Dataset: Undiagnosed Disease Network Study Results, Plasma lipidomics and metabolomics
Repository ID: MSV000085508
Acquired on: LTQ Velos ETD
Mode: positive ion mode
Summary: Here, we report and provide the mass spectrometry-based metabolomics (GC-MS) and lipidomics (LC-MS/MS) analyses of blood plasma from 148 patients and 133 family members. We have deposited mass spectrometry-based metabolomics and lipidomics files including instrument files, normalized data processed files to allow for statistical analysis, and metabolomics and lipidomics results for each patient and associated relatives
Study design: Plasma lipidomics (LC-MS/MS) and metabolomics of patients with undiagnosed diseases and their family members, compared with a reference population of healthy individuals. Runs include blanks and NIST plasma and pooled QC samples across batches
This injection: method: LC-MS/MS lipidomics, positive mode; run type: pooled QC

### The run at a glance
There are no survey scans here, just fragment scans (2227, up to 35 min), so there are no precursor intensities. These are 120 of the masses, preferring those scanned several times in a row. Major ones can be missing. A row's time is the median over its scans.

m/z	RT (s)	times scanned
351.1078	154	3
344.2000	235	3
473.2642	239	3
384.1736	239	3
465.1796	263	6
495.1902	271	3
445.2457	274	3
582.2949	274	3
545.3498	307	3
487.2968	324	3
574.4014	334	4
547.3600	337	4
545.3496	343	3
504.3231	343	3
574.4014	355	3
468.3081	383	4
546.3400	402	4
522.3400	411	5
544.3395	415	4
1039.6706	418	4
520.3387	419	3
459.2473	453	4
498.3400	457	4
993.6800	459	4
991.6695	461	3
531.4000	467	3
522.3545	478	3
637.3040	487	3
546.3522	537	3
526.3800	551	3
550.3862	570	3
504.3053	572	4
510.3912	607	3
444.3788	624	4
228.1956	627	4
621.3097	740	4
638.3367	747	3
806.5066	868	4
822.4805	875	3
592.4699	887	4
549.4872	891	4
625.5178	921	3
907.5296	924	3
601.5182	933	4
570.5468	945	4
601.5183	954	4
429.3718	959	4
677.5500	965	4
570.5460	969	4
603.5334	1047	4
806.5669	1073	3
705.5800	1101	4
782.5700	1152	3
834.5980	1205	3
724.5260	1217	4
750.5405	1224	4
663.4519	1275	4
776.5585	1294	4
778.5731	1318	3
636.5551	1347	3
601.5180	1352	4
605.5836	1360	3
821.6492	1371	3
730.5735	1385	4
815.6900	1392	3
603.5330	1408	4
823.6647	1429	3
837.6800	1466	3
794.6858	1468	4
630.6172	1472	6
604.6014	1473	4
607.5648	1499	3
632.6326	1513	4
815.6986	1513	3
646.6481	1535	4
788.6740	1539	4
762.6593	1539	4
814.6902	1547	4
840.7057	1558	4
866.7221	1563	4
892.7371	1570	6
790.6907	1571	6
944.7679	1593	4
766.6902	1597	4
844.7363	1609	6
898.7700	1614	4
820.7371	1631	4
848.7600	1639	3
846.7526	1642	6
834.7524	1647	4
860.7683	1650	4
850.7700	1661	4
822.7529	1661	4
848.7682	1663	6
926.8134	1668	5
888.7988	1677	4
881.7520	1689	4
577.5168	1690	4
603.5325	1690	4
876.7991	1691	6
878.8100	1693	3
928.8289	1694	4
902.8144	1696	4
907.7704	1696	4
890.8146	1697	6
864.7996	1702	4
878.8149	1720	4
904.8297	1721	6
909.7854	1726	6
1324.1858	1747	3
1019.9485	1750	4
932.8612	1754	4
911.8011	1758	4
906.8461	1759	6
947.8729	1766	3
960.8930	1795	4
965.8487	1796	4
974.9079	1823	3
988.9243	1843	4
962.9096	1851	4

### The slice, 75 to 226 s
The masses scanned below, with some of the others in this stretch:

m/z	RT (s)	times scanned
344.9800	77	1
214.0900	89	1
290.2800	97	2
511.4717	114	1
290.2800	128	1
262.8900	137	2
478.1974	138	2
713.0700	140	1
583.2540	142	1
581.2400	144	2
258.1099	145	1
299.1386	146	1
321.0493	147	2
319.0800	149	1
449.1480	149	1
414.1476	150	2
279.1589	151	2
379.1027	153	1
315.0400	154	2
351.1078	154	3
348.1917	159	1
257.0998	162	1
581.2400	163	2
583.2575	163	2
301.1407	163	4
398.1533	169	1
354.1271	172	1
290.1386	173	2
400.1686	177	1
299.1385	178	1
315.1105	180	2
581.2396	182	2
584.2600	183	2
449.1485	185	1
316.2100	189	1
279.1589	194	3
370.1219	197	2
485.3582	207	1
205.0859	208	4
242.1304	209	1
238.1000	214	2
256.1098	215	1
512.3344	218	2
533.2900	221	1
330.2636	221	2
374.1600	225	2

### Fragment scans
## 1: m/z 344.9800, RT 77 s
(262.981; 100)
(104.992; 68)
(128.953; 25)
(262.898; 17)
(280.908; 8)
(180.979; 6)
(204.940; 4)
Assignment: Reads as inorganic or metal-containing ion. This scan alone may not settle the call. Confidence 0.78.

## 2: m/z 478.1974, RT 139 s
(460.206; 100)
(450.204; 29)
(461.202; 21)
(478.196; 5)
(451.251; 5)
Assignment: The ion is C26H28N3O6+. This scan alone may not settle the call. Some main peaks are unassigned, so the spectrum may be mixed.

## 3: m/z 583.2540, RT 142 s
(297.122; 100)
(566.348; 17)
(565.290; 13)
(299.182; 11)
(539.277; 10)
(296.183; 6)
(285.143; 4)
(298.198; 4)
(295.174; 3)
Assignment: C33H35N4O6+; most likely C33H34N4O6 as [M+H]+. No structure assigned. Confidence 0.81.
Peak formulas, by exact mass: 297.122 C17H17N2O3+

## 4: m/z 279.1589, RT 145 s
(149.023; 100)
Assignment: C16H23O4+; most likely C16H22O4 as [M+H]+. No structure assigned. Confidence 0.77.
Peak formulas, by exact mass: 149.023 C8H5O3+
Possible structures for C16H22O4 [M+H]+ (probability): 27% Dibutyl phthalate, CCCCOC(=O)c1ccccc1C(=O)OCCCC | 6% Diisobutyl phthalate, CC(C)COC(=O)c1ccccc1C(=O)OCC(C)C | 6% Octyl hydrogen phthalate, CCCCCCCCOC(=O)c1ccccc1C(=O)O | 61% something else

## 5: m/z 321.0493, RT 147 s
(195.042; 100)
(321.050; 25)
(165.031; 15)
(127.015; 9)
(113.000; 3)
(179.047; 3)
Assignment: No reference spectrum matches. Ranked ion formulas (unconfirmed): C8H19O9P2+ 0.79; C14H15ClNaO5+ 0.15. Top candidate: [M+H]+ of C8H18O9P2. If C8H19O9P2+: peaks explained: 195.042 C6H12O5P+, 165.031 C5H10O4P+, 127.015 C2H8O4P+.

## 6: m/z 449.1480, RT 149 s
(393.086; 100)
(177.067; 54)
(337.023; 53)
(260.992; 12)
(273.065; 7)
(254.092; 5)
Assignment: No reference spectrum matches. No confident formula. Precursor loses C4H8 to 393.086.

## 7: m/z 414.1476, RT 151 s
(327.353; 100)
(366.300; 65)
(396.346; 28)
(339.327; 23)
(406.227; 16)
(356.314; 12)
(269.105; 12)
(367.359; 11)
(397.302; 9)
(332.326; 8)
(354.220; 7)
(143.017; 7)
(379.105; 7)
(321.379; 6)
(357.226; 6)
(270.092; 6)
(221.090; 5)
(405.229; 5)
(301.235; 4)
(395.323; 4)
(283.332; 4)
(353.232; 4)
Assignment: The ion is C21H24N3O4S+. This scan alone may not settle the call. Some main peaks are unassigned, so the spectrum may be mixed.

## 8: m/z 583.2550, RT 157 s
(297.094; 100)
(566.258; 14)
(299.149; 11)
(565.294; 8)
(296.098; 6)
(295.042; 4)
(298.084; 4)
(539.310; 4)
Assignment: Tentative composition C33H35N4O6+. This scan alone may not settle the call. Confidence 0.55.
Peak formulas, by exact mass: 297.094 C12H15N3O6+• | 299.149 C15H23O6+

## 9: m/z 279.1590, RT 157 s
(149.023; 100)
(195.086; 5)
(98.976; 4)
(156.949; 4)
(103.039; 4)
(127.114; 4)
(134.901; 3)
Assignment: C16H23O4+; most likely C16H22O4 as [M+H]+. No structure assigned. Confidence 0.70. Likely class: Benzene and substituted derivatives.
Peak formulas, by exact mass: 149.023 C8H5O3+
Possible structures for C16H22O4 [M+H]+ (probability): 17% Octyl hydrogen phthalate, CCCCCCCCOC(=O)c1ccccc1C(=O)O | 5% Diisobutyl phthalate, CC(C)COC(=O)c1ccccc1C(=O)OCC(C)C | 5% Dibutyl phthalate, CCCCOC(=O)c1ccccc1C(=O)OCCCC | 73% something else

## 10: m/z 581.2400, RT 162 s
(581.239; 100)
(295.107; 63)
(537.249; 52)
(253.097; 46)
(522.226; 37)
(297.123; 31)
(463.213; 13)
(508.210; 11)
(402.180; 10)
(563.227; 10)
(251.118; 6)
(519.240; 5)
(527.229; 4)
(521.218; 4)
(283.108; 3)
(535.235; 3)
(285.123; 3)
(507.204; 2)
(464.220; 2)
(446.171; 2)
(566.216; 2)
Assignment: C33H33N4O6+; most likely C33H32N4O6 as [M+H]+. No structure assigned. Confidence 0.75.
Peak formulas, by exact mass: 251.118 C16H15N2O+ | 253.097 C15H13N2O2+ | 283.108 C16H15N2O3+ | 285.123 C16H17N2O3+ | 295.107 C17H15N2O3+ | 297.123 C17H17N2O3+ | 402.180 C24H24N3O3+ | 519.240 C32H31N4O3+ | 521.218 C31H29N4O4+ | 527.229 C30H31N4O5+ | 535.235 C32H31N4O4+ | 537.249 C32H33N4O4+ | 563.227 C33H31N4O5+ | 581.239 precursor

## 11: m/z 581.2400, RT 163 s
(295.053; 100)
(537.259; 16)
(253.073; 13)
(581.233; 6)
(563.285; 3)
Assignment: Tentative composition C33H33N4O6+. This scan alone may not settle the call. Confidence 0.61.

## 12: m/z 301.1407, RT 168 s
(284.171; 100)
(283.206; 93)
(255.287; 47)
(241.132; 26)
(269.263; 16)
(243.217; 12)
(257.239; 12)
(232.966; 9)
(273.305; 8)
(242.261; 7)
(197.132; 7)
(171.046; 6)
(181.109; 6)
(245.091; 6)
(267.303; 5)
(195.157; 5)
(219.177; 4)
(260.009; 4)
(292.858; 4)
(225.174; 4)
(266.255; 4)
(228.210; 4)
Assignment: Tentative composition C16H22NaO4+. This scan alone may not settle the call. Some main peaks are unassigned, so the spectrum may be mixed.

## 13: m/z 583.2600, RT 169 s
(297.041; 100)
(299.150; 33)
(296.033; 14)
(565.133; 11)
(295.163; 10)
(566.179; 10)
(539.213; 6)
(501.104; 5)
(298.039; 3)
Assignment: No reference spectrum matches. Ranked ion formulas (unconfirmed): C27H43N4O6S2+ 0.09; C24H44N2O12P+ 0.09.

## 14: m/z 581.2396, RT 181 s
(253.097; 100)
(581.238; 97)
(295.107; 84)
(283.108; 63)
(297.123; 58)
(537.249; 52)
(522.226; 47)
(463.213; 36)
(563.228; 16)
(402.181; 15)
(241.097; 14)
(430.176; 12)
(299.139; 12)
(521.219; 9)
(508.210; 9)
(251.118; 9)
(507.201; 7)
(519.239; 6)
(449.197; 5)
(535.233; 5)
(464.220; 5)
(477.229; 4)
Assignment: C33H33N4O6+; most likely C33H32N4O6 as [M+H]+. No structure assigned. Confidence 0.74. Likely class: Tetrapyrroles and derivatives.
Peak formulas, by exact mass: 241.097 C14H13N2O2+ | 251.118 C16H15N2O+ | 253.097 C15H13N2O2+ | 283.108 C16H15N2O3+ | 295.107 C17H15N2O3+ | 297.123 C17H17N2O3+ | 299.139 C17H19N2O3+ | 402.181 C24H24N3O3+ | 430.176 C25H24N3O4+ | 449.197 C28H25N4O2+ | 477.229 C30H29N4O2+ | 507.201 C30H27N4O4+ | 519.239 C32H31N4O3+ | 535.233 C32H31N4O4+ | 537.249 C32H33N4O4+ | 563.228 C33H31N4O5+ | 581.238 precursor
Possible structures for C33H32N4O6 [M+H]+ (probability): 7% C#CC1=C(C)C(=O)NC1=Cc1[nH]c(C=C2N=C(C=C3NC(=O)C(C=C)=C3C)C(C)=C2CCC(=O)O)c(CCC(=O)O)c1C (in silico) | 3% C=CC1=C(C)C(=Cc2[nH]c(C=C3NC(=O)C(C=CC(=O)O)=C3C)c(C)c2C=C)N=C1C=C1NC(=O)C(CCC(=O)O)=C1C (in silico) | 90% something else

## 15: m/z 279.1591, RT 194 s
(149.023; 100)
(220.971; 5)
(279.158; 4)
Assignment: C16H23O4+; most likely C16H22O4 as [M+H]+. No structure assigned. Confidence 0.95. Likely class: Benzene and substituted derivatives.
Peak formulas, by exact mass: 149.023 C8H5O3+ | 279.158 precursor

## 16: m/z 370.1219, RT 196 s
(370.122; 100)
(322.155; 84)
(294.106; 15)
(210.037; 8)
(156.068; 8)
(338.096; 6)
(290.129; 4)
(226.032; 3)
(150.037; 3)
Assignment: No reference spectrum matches. Ranked ion formulas (unconfirmed): C16H21FN3O4S+ 0.78; C19H20N3O3S+ 0.22. Top candidate: [M+H]+ of C16H20FN3O4S. If C16H21FN3O4S+: fragments: 338.096 C15H17FN3O3S+, 322.155 C16H21FN3O3+, 294.106 C14H17FN3OS+, 290.129 C15H17FN3O2+.

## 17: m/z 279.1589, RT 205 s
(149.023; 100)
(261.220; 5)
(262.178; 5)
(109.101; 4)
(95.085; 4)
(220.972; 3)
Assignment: C16H23O4+; most likely C16H22O4 as [M+H]+. No structure assigned. Confidence 0.94.
Peak formulas, by exact mass: 109.101 C8H13+ | 149.023 C8H5O3+

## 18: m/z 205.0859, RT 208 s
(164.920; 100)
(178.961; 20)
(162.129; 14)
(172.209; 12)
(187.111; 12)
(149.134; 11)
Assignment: Tentative composition C12H13O3+. This scan alone may not settle the call.

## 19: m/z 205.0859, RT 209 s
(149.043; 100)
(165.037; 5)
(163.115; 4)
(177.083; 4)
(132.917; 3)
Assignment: Tentative composition C12H13O3+. This scan alone may not settle the call. Some main peaks are unassigned, so the spectrum may be mixed.

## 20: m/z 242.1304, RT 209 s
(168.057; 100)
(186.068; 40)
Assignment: Likely threo-Dihydrobupropion, CC(NC(C)(C)C)C(O)c1cccc(Cl)c1 (C13H20ClNO, [M+H]+). Confidence 0.78.
Peak formulas, by exact mass: 168.057 C9H11ClN+ | 186.068 C9H13ClNO+ from *NC(C)C(O)c1cccc(Cl)c1
Possible structures for C13H20ClNO [M+H]+ (probability): 78% threo-Dihydrobupropion, CC(NC(C)(C)C)C(O)c1cccc(Cl)c1 | 22% something else

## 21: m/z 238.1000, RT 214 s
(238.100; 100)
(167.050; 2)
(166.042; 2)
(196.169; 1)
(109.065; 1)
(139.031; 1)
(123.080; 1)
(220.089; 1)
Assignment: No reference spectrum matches. No confident formula. Precursor loses H2O to 220.089. Fragments with one fitting formula: 123.080 C8H11O+, 109.065 C7H9O+.

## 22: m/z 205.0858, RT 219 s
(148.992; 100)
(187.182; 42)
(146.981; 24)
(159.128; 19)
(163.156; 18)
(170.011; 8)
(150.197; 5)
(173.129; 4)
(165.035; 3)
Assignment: Tentative composition C12H13O3+. This scan alone may not settle the call. Some main peaks are unassigned, so the spectrum may be mixed.

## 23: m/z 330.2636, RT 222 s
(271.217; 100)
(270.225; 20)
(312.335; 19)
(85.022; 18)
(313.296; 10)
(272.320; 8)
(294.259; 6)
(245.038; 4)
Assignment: The ion is C18H36NO4+. This scan alone may not settle the call.

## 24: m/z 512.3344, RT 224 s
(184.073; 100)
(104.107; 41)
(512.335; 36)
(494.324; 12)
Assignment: Tentatively the lipid LPC 16:0;O (C24H50NO8P, [M+H]+). Confidence 0.99.
Peak formulas, by exact mass: 104.107 C5H14NO+ | 184.073 C5H15NO4P+ | 494.324 C24H49NO7P+ | 512.335 precursor

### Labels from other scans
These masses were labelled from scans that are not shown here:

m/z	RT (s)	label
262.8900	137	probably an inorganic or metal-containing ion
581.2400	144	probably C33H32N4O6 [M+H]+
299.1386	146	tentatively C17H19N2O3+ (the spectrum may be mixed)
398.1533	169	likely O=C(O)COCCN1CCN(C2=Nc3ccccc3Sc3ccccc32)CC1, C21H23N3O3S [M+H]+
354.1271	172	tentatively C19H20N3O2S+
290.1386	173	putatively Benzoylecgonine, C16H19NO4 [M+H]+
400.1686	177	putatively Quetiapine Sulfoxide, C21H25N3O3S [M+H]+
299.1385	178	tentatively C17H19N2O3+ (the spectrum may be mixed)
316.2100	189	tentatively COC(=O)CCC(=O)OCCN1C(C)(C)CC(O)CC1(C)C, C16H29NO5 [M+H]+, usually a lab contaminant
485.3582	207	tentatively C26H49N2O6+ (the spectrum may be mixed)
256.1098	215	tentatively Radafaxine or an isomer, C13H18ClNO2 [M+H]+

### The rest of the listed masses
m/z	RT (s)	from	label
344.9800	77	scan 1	probably an inorganic or metal-containing ion
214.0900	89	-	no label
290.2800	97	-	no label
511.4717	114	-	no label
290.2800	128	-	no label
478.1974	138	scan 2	probably C26H28N3O6+ (the spectrum may be mixed)
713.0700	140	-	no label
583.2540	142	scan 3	probably C33H34N4O6 [M+H]+
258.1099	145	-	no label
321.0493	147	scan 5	no label
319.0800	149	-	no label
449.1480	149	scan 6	no label
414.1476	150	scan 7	probably C21H24N3O4S+ (the spectrum may be mixed)
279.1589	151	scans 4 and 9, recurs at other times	probably C16H22O4 [M+H]+ (perhaps background, or a peak's tail)
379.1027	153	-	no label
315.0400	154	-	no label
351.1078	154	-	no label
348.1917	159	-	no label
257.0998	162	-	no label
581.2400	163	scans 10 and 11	probably C33H32N4O6 [M+H]+
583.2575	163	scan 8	tentatively C33H35N4O6+
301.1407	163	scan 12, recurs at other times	tentatively C16H22NaO4+ (the spectrum may be mixed) (perhaps background, or a peak's tail)
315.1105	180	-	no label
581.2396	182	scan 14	probably C33H32N4O6 [M+H]+
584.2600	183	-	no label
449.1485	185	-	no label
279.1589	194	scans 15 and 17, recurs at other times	probably C16H22O4 [M+H]+ (perhaps background, or a peak's tail)
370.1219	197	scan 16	no label
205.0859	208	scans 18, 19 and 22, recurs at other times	tentatively C12H13O3+ (perhaps background, or a peak's tail)
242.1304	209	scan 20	likely threo-Dihydrobupropion, C13H20ClNO [M+H]+
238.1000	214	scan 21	no label
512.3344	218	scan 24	tentatively LPC 16:0;O, C24H50NO8P [M+H]+
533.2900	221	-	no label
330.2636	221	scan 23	probably C18H36NO4+
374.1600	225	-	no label